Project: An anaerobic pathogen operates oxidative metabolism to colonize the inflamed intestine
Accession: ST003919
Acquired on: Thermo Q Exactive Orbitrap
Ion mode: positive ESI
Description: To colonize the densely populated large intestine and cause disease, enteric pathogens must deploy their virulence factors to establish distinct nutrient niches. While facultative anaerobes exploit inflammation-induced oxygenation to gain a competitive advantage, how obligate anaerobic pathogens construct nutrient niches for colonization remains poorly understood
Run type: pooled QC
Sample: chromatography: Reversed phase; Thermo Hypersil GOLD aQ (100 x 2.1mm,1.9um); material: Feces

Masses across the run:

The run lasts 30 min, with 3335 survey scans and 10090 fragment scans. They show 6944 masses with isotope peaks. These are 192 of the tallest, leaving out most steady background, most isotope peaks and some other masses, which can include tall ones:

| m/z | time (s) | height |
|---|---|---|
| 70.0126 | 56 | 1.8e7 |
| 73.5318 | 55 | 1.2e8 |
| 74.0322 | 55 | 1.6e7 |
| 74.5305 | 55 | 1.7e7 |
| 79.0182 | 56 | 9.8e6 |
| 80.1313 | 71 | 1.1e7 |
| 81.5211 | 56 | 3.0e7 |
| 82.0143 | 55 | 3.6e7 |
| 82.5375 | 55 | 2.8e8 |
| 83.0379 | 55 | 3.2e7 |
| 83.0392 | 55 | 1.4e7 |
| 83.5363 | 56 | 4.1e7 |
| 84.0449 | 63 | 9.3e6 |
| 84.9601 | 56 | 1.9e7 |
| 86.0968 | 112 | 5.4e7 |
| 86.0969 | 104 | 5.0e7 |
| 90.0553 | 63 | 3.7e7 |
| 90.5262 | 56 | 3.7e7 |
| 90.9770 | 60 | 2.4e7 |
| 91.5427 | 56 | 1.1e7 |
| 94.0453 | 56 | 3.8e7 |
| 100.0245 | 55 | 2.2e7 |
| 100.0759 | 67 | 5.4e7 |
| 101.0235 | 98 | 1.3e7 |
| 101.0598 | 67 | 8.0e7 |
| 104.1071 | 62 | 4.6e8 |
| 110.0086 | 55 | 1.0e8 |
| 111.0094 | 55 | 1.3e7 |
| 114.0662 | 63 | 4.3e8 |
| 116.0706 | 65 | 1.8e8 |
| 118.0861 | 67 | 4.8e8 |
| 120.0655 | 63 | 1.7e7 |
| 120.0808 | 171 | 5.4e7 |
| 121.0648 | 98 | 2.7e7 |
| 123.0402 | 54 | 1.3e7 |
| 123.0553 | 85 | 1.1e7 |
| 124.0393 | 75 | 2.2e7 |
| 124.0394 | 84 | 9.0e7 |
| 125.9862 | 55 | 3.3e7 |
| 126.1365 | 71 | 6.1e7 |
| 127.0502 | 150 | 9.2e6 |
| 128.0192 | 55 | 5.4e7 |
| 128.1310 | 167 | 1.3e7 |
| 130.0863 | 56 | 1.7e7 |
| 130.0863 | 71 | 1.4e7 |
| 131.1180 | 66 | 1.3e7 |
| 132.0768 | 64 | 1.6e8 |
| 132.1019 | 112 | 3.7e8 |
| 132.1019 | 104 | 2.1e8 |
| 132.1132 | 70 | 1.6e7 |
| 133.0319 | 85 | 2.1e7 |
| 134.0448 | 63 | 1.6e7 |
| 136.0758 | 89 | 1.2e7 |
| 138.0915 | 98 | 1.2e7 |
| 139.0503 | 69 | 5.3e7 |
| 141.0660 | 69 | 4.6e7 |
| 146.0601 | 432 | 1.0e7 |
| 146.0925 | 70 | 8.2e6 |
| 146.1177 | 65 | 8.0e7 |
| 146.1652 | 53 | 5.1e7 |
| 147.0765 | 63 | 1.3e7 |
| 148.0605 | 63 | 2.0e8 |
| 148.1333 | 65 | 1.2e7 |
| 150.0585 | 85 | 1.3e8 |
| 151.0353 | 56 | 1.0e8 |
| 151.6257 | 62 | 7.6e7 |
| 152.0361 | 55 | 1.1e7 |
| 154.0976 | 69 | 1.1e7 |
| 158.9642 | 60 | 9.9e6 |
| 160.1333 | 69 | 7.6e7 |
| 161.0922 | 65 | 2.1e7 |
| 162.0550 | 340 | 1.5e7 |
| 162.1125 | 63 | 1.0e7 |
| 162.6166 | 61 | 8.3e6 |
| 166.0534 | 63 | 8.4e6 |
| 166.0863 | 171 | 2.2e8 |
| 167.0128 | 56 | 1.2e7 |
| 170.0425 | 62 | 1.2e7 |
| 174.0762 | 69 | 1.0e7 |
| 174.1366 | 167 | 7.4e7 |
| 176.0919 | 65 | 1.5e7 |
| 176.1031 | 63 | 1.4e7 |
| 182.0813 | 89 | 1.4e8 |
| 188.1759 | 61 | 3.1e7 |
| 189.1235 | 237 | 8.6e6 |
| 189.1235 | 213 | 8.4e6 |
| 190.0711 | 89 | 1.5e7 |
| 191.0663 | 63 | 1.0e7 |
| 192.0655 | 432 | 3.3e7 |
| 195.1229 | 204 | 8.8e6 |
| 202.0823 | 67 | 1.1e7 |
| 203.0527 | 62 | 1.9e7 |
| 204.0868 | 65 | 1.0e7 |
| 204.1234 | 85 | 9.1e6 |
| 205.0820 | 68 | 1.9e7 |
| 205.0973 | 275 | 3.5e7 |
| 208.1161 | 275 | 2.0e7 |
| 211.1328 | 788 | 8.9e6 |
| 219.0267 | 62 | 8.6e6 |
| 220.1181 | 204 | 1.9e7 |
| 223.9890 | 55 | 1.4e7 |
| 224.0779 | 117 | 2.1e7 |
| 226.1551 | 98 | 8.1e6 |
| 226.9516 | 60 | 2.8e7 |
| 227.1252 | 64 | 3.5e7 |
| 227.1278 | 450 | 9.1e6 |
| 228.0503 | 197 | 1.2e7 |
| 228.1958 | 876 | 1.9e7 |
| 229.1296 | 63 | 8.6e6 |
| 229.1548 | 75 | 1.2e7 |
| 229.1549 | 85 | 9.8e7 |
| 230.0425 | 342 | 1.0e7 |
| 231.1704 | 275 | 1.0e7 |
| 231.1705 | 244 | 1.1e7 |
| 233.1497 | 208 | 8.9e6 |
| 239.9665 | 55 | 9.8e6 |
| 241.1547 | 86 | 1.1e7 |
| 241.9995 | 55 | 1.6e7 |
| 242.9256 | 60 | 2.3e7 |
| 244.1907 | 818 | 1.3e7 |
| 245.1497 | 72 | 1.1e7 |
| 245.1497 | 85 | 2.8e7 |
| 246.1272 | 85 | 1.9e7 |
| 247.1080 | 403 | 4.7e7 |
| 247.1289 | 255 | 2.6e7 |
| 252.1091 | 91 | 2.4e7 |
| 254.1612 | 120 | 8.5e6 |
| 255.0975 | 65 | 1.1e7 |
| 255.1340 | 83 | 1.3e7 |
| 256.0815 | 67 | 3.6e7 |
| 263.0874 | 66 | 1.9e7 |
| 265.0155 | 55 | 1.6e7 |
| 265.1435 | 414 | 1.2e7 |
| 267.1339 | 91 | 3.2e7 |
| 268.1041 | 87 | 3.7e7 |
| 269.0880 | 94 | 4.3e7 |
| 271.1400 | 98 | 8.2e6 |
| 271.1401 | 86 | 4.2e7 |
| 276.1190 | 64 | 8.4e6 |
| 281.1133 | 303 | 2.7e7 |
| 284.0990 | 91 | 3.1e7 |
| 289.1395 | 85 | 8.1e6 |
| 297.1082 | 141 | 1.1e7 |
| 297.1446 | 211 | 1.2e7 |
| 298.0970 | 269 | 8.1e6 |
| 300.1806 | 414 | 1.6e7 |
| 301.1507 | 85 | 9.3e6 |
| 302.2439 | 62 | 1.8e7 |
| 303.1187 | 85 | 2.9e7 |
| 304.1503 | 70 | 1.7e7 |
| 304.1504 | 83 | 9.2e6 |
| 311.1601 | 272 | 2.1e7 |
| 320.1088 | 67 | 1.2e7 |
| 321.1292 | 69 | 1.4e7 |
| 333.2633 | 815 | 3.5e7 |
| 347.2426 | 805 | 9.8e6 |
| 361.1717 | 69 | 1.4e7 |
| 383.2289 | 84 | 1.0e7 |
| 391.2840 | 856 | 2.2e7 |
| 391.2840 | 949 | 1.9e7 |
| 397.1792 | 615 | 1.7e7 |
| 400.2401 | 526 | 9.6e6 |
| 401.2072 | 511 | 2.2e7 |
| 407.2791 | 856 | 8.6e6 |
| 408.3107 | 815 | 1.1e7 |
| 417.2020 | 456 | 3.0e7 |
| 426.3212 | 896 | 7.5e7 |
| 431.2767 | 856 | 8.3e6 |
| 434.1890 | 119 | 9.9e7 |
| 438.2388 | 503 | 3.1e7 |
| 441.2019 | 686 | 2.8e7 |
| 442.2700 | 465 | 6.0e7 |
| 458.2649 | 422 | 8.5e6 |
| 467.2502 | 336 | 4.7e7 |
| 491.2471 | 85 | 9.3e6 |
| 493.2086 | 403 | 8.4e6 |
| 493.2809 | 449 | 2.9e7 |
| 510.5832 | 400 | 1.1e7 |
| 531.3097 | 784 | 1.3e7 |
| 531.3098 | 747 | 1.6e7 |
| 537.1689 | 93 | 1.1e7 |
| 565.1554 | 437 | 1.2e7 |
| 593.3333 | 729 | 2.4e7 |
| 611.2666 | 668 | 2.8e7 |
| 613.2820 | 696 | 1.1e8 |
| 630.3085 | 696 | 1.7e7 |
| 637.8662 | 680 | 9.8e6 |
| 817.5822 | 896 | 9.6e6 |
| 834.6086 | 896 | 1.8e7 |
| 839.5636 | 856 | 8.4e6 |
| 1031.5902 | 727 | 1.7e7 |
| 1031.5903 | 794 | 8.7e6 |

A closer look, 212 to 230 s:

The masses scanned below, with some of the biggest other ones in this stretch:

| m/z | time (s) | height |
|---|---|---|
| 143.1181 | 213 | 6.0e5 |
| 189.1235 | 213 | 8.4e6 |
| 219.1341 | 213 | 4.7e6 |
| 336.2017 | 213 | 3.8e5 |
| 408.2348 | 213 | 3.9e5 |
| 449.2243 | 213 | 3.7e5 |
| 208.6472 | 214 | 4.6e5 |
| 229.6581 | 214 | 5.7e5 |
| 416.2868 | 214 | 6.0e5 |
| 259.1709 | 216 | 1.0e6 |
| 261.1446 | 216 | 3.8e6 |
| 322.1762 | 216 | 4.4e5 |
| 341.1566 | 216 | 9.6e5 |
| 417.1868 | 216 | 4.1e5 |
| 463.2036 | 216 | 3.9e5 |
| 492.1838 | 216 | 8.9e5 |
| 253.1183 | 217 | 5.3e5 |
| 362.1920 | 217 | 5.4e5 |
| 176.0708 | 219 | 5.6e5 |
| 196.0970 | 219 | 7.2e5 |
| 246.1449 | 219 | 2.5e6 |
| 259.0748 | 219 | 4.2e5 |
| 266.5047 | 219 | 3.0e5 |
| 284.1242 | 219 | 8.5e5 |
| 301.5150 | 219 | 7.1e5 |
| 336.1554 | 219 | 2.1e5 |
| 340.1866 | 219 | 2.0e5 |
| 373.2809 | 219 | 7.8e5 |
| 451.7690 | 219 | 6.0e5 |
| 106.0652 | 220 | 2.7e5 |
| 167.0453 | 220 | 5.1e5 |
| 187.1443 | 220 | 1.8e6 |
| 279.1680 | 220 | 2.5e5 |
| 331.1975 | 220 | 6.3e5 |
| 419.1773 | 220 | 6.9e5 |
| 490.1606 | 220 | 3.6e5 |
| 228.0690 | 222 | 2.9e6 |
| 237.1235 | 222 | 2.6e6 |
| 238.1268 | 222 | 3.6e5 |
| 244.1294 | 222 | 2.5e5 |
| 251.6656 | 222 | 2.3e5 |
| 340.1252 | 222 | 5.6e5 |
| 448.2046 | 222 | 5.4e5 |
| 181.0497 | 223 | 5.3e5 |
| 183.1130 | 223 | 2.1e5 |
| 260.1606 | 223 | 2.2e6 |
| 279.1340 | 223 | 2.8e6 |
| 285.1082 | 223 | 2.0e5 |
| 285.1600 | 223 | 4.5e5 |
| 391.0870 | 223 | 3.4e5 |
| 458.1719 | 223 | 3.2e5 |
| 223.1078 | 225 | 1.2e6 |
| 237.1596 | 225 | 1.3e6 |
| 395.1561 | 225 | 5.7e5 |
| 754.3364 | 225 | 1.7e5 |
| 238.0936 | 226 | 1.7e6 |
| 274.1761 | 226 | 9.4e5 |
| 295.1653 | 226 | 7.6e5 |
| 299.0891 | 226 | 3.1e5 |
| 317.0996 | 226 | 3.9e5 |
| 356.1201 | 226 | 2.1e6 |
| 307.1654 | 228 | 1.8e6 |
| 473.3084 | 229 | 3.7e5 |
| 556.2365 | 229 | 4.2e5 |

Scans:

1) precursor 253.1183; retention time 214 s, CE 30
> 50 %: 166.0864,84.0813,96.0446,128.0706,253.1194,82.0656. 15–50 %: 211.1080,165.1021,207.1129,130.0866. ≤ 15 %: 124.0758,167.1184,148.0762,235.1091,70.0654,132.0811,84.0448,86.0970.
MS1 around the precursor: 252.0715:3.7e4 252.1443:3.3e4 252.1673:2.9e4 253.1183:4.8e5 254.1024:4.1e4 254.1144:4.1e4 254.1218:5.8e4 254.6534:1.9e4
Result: Ion formula C12H17N2O4+; adduct and structure open. Likely class: Carboxylic acids and derivatives.
Annotated peaks:
  253.1194 C12H17N2O4+ (precursor)
  211.1080 C10H15N2O3+ loss of C2H2O
  207.1129 C11H15N2O2+ loss of CH2O2
  167.1184 C9H15N2O+ loss of C3H2O3
  166.0864 C9H12NO2+ loss of C3H5NO2
  165.1021 C9H13N2O+ loss of C3H4O3
  148.0762 C9H10NO+ loss of C3H7NO3
  132.0811 C9H10N+ loss of C3H7NO4
  130.0866 C6H12NO2+ loss of C6H5NO2
  128.0706 C6H10NO2+ loss of C6H7NO2
  124.0758 C7H10NO+ loss of C5H7NO3
  96.0446 C5H6NO+ loss of C7H11NO3
  86.0970 C5H12N+ loss of C7H5NO4
  84.0813 C5H10N+ loss of C7H7NO4
  84.0448 C4H6NO+ loss of C8H11NO3
  82.0656 C5H8N+ loss of C7H9NO4
  70.0654 C4H8N+ loss of C8H9NO4

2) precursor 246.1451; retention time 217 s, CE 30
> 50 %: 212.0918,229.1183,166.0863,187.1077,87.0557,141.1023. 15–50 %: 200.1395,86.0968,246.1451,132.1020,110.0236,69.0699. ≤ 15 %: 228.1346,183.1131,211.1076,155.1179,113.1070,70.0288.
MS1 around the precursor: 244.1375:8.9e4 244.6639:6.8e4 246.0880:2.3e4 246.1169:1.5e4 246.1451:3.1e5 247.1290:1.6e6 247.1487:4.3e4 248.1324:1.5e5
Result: Ion formula C10H20N3O4+; adduct and structure open. Likely class: Carboxylic acids and derivatives.
Annotated peaks:
  246.1451 C10H20N3O4+ (precursor)
  229.1183 C10H17N2O4+ loss of NH3
  228.1346 C10H18N3O3+ loss of H2O
  211.1076 C10H15N2O3+ loss of H2O + NH3
  200.1395 C9H18N3O2+ loss of CH2O2
  187.1077 C8H15N2O3+ loss of C2H5NO
  183.1131 C9H15N2O2+ loss of CH5NO2
  166.0863 C9H12NO2+
  155.1179 C8H15N2O+ loss of C2H5NO3
  141.1023 C7H13N2O+ loss of C3H7NO3
  132.1020 C6H14NO2+ loss of C4H6N2O2
  113.1070 C6H13N2+ loss of C4H7NO4
  110.0236 C5H4NO2+
  87.0557 C3H7N2O+ loss of C7H13NO3
  86.0968 C5H12N+ loss of C5H8N2O4
  70.0288 C3H4NO+ loss of C7H16N2O3
  69.0699 C5H9+ loss of C5H11N3O4

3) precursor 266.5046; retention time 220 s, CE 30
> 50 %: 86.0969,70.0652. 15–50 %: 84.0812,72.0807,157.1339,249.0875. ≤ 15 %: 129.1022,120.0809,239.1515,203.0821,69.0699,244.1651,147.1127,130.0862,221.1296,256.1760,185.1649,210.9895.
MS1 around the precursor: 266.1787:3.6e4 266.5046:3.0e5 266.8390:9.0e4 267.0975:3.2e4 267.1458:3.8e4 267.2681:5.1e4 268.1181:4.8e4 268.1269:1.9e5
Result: No confident formula. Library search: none.

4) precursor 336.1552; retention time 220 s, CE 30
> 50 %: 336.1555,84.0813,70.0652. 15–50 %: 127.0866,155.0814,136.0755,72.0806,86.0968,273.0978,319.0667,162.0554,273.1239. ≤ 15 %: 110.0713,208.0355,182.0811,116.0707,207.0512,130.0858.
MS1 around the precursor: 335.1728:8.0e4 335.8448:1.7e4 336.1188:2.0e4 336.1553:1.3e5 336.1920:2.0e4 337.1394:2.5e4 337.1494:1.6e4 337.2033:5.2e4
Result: [M+H]+ of C16H21N3O5; a weak lead is Gly-Pro-Tyr, NCC(=O)N1CCCC1C(=O)NC(Cc1ccc(O)cc1)C(=O)O or something close to it.
Annotated peaks:
  336.1555 C16H22N3O5+ (precursor)
  273.1239 C15H17N2O3+ loss of CH5NO2
  208.0355 C8H6N3O4+ loss of C8H16O
  182.0811 C9H12NO3+ loss of C7H10N2O2
  162.0554 C9H8NO2+ loss of C7H14N2O3
  155.0814 C7H11N2O2+ loss of C9H11NO3
  136.0755 C8H10NO+
  130.0858 C6H12NO2+
  127.0866 C6H11N2O+
  116.0707 C5H10NO2+
  110.0713 C5H8N3+
  86.0968 C5H12N+
  84.0813 C5H10N+
  72.0806 C4H10N+
  70.0652 C4H8N+

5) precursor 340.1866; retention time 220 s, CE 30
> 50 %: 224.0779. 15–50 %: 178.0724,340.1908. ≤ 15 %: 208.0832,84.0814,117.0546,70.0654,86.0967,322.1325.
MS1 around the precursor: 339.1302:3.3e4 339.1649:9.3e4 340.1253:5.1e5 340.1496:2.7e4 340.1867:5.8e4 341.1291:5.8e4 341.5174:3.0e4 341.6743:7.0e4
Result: Best ion formula, uncertain: C16H26N3O5+. This ion alone may not settle the call. The spectrum may be mixed.

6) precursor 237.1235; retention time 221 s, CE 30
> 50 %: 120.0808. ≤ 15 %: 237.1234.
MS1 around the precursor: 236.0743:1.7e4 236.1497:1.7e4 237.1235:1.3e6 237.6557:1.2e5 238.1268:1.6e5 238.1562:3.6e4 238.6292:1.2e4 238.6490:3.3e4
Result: Likely formula C12H16N2O3 ([M+H]+, ion C12H17N2O3+). Likely class: Carboxylic acids and derivatives. This scan alone may not settle the call.
Annotated peaks:
  237.1234 C12H17N2O3+ (precursor)
  120.0808 C8H10N+ loss of C4H7NO3

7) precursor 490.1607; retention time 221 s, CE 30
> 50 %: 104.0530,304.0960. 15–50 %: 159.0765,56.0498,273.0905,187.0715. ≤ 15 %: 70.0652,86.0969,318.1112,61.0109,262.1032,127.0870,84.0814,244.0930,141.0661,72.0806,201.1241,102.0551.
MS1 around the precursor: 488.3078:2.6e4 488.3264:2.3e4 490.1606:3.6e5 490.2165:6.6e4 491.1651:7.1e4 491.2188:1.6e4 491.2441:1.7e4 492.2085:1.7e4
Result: By mass alone: 159.0765 C6H11N2O3+, 141.0661 C6H9N2O2+, 127.0870 C6H11N2O+, 86.0969 C5H12N+, 84.0814 C5H10N+, 72.0806 C4H10N+, 70.0652 C4H8N+, 56.0498 C3H6N+. No confident formula. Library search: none.

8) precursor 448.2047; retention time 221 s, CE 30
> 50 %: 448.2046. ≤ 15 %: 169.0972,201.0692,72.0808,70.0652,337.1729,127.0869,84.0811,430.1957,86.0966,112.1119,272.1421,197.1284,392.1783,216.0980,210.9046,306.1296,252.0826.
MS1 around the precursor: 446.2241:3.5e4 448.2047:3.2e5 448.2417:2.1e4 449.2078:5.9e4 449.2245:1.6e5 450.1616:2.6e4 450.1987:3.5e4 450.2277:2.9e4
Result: Losses from the precursor: H2O to 430.1957. By mass alone: 169.0972 C8H13N2O2+, 127.0869 C6H11N2O+, 112.1119 C7H14N+, 86.0966 C5H12N+, 84.0811 C5H10N+, 72.0808 C4H10N+, 70.0652 C4H8N+. Tentative formulas, best first: C26H30N3O2S+ 0.17. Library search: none.

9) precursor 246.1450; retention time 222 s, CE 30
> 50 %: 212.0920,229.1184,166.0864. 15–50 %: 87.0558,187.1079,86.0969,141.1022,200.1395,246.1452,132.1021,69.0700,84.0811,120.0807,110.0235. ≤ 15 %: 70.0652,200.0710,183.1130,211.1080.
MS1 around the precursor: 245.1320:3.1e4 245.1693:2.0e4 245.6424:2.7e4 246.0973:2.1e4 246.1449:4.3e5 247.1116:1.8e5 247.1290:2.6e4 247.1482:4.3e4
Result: Likely formula C10H19N3O4 ([M+H]+, ion C10H20N3O4+). Likely class: Carboxylic acids and derivatives.
Structure candidates for C10H19N3O4 [M+H]+, most likely first:
  Asparaginyl-Isoleucine, CCC(C)C(NC(=O)C(N)CC(N)=O)C(=O)O 0.18
  Asn-Leu, CC(C)CC(NC(=O)C(N)CC(N)=O)C(=O)O 0.04
  not listed 0.78
Annotated peaks:
  246.1452 C10H20N3O4+ (precursor)
  229.1184 C10H17N2O4+ loss of NH3
  211.1080 C10H15N2O3+ loss of H2O + NH3
  200.1395 C9H18N3O2+ loss of CH2O2
  187.1079 C8H15N2O3+ loss of C2H5NO
  183.1130 C9H15N2O2+ loss of CH5NO2
  166.0864 C9H12NO2+
  141.1022 C7H13N2O+ loss of C3H7NO3
  132.1021 C6H14NO2+ loss of C4H6N2O2
  120.0807 C8H10N+
  110.0235 C5H4NO2+
  87.0558 C3H7N2O+ loss of C7H13NO3
  86.0969 C5H12N+ loss of C5H8N2O4
  84.0811 C5H10N+ loss of C5H10N2O4
  70.0652 C4H8N+ loss of C6H12N2O4
  69.0700 C5H9+ loss of C5H11N3O4

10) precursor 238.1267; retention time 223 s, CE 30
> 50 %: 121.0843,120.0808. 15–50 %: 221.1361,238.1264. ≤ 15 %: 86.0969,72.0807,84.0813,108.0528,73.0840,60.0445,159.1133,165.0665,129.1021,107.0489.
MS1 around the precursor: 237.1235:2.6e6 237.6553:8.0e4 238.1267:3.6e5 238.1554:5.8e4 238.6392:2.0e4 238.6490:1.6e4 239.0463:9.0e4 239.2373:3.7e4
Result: Ion formula C12H17N2O3+; adduct and structure open. What was isolated is the M+1 isotope of that ion.

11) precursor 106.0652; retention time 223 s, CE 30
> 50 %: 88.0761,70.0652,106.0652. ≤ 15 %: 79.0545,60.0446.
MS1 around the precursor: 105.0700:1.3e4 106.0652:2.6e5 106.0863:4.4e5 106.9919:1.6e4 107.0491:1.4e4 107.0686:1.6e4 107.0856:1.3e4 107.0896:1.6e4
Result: Best ion formula, uncertain: C7H8N+. The spectrum may be mixed.

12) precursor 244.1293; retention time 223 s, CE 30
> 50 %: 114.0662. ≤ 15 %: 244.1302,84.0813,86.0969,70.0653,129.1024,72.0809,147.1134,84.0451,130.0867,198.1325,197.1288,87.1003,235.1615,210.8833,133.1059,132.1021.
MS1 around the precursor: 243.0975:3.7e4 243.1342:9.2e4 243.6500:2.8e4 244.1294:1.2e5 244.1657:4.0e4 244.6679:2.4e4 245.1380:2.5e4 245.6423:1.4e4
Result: Best ion formula, uncertain: C10H18N3O4+. This spectrum alone may not be enough to confirm it.
Annotated peaks:
  244.1302 C10H18N3O4+ (precursor)
  147.1134 C6H15N2O2+ loss of C4H3NO2
  130.0867 C6H12NO2+ loss of C4H6N2O2
  129.1024 C6H13N2O+ loss of C4H5NO3
  114.0662 C4H8N3O+ loss of C6H10O3
  86.0969 C5H12N+ loss of C5H6N2O4
  84.0813 C5H10N+ loss of C5H8N2O4
  84.0451 C4H6NO+ loss of C6H12N2O3
  72.0809 C4H10N+ loss of C6H8N2O4
  70.0653 C4H8N+ loss of C6H10N2O4

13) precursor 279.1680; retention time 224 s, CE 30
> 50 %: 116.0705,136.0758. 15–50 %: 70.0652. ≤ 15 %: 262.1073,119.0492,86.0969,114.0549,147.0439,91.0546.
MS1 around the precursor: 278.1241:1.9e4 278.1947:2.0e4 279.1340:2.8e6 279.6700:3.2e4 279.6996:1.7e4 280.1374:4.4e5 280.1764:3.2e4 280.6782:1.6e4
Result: Best ion formula, uncertain: C15H23N2O3+. The spectrum may be mixed.
Annotated peaks:
  136.0758 C8H10NO+ loss of C7H13NO2
  119.0492 C8H7O+ loss of C7H16N2O2
  116.0705 C5H10NO2+ loss of C10H13NO
  114.0549 C5H8NO2+ loss of C10H15NO
  86.0969 C5H12N+ loss of C10H11NO3
  70.0652 C4H8N+

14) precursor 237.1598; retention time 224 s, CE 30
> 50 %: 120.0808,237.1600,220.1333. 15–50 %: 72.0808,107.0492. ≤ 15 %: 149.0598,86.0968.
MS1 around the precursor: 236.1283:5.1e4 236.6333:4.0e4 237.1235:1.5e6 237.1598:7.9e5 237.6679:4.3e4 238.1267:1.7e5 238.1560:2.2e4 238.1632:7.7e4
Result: [M+H]+ of C13H20N2O2; best candidate, uncertain: N-(4-aminobutyl)-3-(4-hydroxyphenyl)propanimidic acid, NCCCCNC(=O)CCc1ccc(O)cc1. The spectrum may be mixed.
Structure candidates for C13H20N2O2 [M+H]+, most likely first:
  N-(4-aminobutyl)-3-(4-hydroxyphenyl)propanimidic acid, NCCCCNC(=O)CCc1ccc(O)cc1 0.64
  N-(4-aminobutyl)-3-(2-hydroxyphenyl)propanamide, NCCCCNC(=O)CCc1ccccc1O 0.03
  not listed 0.33
Annotated peaks:
  237.1600 C13H21N2O2+ (precursor)
  220.1333 C13H18NO2+ loss of NH3
  149.0598 C9H9O2+ loss of C4H12N2
  120.0808 C8H10N+ loss of C5H11NO2
  107.0492 C7H7O+ loss of C6H14N2O
  72.0808 C4H10N+ loss of C9H11NO2

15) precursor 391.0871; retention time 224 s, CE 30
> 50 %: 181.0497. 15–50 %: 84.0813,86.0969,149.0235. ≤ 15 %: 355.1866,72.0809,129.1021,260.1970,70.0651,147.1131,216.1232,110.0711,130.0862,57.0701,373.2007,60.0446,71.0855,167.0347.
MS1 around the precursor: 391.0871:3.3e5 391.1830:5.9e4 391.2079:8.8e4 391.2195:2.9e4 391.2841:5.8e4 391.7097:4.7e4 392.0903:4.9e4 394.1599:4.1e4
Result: By mass alone: 129.1021 C6H13N2O+, 86.0969 C5H12N+, 84.0813 C5H10N+, 72.0809 C4H10N+, 70.0651 C4H8N+. No confident formula. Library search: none.

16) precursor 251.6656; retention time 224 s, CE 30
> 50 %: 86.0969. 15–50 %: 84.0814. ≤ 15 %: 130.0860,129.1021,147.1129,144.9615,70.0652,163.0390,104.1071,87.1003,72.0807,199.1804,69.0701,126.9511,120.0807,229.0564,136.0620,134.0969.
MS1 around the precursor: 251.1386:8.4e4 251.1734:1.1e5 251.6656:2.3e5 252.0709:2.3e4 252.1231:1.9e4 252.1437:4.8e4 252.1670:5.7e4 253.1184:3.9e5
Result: No confident formula. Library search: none. The spectrum may be mixed.

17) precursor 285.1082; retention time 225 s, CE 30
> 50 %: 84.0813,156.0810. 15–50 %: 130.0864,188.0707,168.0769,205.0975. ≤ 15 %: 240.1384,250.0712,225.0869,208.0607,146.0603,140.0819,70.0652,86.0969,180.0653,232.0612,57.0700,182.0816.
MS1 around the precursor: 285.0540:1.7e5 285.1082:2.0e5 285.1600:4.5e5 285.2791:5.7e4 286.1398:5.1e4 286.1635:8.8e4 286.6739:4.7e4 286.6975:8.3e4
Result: Best ion formula, uncertain: C12H17N2O6+. Likely class: Carboxylic acids and derivatives. The spectrum may be mixed.
Annotated peaks:
  250.0712 C12H12NO5+ loss of H2O + NH3
  225.0869 C10H13N2O4+ loss of C2H4O2
  208.0607 C10H10NO4+ loss of C2H7NO2
  205.0975 C11H13N2O2+ loss of CH4O4
  188.0707 C11H10NO2+
  180.0653 C9H10NO3+ loss of C3H7NO3
  156.0810 C11H10N+
  146.0603 C9H8NO+ loss of C3H9NO5
  130.0864 C6H12NO2+ loss of C6H5NO4
  86.0969 C5H12N+ loss of C7H5NO6
  84.0813 C5H10N+
  70.0652 C4H8N+

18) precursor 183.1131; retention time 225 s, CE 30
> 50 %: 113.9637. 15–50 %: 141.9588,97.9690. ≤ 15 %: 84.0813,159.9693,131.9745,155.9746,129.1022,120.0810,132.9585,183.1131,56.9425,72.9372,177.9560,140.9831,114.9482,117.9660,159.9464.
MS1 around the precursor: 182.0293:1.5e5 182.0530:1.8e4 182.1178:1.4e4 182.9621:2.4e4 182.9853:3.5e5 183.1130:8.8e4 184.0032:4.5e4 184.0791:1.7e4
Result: By mass alone: 129.1022 C6H13N2O+, 120.0810 C8H10N+, 84.0813 C5H10N+. No confident formula. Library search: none. The spectrum may be mixed.

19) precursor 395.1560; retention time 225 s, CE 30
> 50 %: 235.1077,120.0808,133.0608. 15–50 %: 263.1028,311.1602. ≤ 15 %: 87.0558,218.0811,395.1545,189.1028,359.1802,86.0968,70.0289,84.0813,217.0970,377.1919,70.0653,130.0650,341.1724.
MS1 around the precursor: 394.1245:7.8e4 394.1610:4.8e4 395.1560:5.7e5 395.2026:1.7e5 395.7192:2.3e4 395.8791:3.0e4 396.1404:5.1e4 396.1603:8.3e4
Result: [M+H]+ of C17H22N4O7; a weak lead is Asp-Phe-Asn, NC(=O)CC(NC(=O)C(Cc1ccccc1)NC(=O)C(N)CC(=O)O)C(=O)O or something close to it. Likely class: Polypeptides.
Annotated peaks:
  395.1545 C17H23N4O7+ (precursor)
  311.1602 C15H23N2O5+ loss of C2N2O2
  263.1028 C13H15N2O4+ loss of C4H8N2O3
  235.1077 C12H15N2O3+ loss of C5H8N2O4
  218.0811 C12H12NO3+ loss of C5H11N3O4
  217.0970 C12H13N2O2+ loss of C5H10N2O5
  189.1028 C11H13N2O+
  133.0608 C4H9N2O3+
  130.0650 C9H8N+
  120.0808 C8H10N+
  87.0558 C3H7N2O+
  86.0968 C5H12N+
  84.0813 C5H10N+
  70.0653 C4H8N+
  70.0289 C3H4NO+

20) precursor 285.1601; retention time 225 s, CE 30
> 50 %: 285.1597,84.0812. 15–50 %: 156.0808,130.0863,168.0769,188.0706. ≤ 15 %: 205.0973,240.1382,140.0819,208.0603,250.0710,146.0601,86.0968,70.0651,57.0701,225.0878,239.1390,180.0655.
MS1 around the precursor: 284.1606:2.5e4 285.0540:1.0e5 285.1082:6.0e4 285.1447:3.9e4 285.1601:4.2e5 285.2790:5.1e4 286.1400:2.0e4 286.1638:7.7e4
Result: Losses from the precursor: CH3NO to 240.1382. By mass alone: 156.0808 C11H10N+, 86.0968 C5H12N+, 84.0812 C5H10N+, 70.0651 C4H8N+, 57.0701 C4H9+. Tentative formulas, best first: C17H21N2O2+ 0.46. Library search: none.

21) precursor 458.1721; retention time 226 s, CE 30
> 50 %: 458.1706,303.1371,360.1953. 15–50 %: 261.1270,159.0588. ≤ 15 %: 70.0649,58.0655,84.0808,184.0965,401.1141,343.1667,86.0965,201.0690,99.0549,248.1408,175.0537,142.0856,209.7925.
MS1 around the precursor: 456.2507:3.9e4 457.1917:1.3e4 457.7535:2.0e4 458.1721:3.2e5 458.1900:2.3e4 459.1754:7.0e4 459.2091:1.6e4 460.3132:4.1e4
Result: Losses from the precursor: H3PO4 to 360.1953. By mass alone: 99.0549 C4H7N2O+, 86.0965 C5H12N+, 84.0808 C5H10N+, 70.0649 C4H8N+, 58.0655 C3H8N+. No confident formula. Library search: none.

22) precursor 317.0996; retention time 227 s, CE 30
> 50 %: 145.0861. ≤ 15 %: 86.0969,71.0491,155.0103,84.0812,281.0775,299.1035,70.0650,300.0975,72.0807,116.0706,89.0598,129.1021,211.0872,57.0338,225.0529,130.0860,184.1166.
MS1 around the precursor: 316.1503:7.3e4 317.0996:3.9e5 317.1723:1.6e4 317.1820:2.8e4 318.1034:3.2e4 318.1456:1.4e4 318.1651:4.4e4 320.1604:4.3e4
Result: By mass alone: 145.0861 C7H13O3+, 86.0969 C5H12N+, 84.0812 C5H10N+, 71.0491 C4H7O+, 70.0650 C4H8N+. No confident formula. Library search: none.

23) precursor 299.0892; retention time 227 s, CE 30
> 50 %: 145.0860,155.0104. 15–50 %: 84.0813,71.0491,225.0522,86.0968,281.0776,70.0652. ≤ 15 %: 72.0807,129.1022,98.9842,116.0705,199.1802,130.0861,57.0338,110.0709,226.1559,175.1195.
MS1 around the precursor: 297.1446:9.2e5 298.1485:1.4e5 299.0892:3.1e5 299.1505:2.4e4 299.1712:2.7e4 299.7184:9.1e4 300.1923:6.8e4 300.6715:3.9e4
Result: Losses from the precursor: H2O to 281.0776. By mass alone: 145.0860 C7H13O3+, 130.0861 C6H12NO2+, 129.1022 C6H13N2O+, 116.0705 C5H10NO2+, 110.0709 C5H8N3+, 86.0968 C5H12N+, 84.0813 C5H10N+, 72.0807 C4H10N+, 71.0491 C4H7O+, 70.0652 C4H8N+, 57.0338 C3H5O+. No confident formula. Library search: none.

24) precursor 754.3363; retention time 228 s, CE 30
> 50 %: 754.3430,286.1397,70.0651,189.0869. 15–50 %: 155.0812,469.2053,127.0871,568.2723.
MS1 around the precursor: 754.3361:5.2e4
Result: By mass alone: 127.0871 C6H11N2O+, 70.0651 C4H8N+. Tentative formulas, best first: C39H52N3O10S+ 0.13. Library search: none.

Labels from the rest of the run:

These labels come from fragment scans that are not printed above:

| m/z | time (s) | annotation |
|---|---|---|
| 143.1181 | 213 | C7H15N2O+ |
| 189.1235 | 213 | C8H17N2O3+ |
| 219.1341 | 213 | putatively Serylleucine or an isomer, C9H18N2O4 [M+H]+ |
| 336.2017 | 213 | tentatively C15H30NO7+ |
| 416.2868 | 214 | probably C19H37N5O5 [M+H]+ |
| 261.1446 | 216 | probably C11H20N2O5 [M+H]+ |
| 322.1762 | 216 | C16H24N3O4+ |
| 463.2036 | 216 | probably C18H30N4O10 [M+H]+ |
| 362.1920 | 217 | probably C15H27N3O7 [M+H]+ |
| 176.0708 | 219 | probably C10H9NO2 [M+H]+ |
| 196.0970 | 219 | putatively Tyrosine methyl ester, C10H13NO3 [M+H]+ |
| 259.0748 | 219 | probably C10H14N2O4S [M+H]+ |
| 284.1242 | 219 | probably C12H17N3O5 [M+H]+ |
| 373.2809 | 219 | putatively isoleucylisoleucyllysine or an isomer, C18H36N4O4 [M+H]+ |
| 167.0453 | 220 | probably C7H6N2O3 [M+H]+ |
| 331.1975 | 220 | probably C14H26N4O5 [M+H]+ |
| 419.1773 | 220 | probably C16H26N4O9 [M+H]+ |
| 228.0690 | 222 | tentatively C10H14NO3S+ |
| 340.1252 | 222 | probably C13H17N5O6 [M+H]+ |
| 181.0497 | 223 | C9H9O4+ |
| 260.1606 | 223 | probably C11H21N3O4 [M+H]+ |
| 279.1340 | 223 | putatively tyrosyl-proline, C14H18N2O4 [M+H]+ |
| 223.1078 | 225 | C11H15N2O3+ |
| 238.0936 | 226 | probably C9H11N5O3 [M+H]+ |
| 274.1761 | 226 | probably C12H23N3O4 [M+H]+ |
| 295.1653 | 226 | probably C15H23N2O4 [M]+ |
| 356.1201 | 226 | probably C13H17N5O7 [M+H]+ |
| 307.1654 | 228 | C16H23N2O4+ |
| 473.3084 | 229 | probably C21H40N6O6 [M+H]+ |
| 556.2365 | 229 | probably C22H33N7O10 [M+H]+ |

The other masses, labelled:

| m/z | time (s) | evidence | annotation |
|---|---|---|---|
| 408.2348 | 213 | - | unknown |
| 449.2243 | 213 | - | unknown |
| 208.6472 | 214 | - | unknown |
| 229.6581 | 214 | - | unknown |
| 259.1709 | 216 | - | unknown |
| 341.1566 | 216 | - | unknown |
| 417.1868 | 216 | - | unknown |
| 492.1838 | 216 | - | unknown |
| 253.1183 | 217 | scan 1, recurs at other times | C12H17N2O4+ (perhaps background, or a peak's tail) |
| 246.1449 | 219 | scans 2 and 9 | probably C10H19N3O4 [M+H]+ |
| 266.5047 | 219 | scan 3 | unknown |
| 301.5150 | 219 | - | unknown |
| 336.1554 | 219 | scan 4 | tentatively Gly-Pro-Tyr or an isomer, C16H21N3O5 [M+H]+ |
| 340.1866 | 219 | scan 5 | tentatively C16H26N3O5+ (the spectrum may be mixed) |
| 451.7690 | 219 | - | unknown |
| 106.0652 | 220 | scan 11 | tentatively C7H8N+ (the spectrum may be mixed) |
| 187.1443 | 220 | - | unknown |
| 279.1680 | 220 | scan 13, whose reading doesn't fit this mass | unknown |
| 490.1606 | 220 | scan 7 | unknown |
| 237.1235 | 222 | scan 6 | probably C12H16N2O3 [M+H]+ |
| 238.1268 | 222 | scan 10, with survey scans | probably an isotope peak of 237.1235 |
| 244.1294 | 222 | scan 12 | tentatively C10H18N3O4+ |
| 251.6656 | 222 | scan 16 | unknown |
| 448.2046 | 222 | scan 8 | unknown |
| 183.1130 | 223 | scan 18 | unknown |
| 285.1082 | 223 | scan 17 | tentatively C12H17N2O6+ (the spectrum may be mixed) |
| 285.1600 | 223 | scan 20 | unknown |
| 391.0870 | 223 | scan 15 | unknown |
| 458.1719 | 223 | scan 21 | unknown |
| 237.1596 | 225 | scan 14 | tentatively N-(4-aminobutyl)-3-(4-hydroxyphenyl)propanimidic acid, C13H20N2O2 [M+H]+ (the spectrum may be mixed) |
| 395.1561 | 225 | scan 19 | tentatively Asp-Phe-Asn or an isomer, C17H22N4O7 [M+H]+ |
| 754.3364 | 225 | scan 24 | unknown |
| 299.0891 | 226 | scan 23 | unknown |
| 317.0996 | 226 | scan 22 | unknown |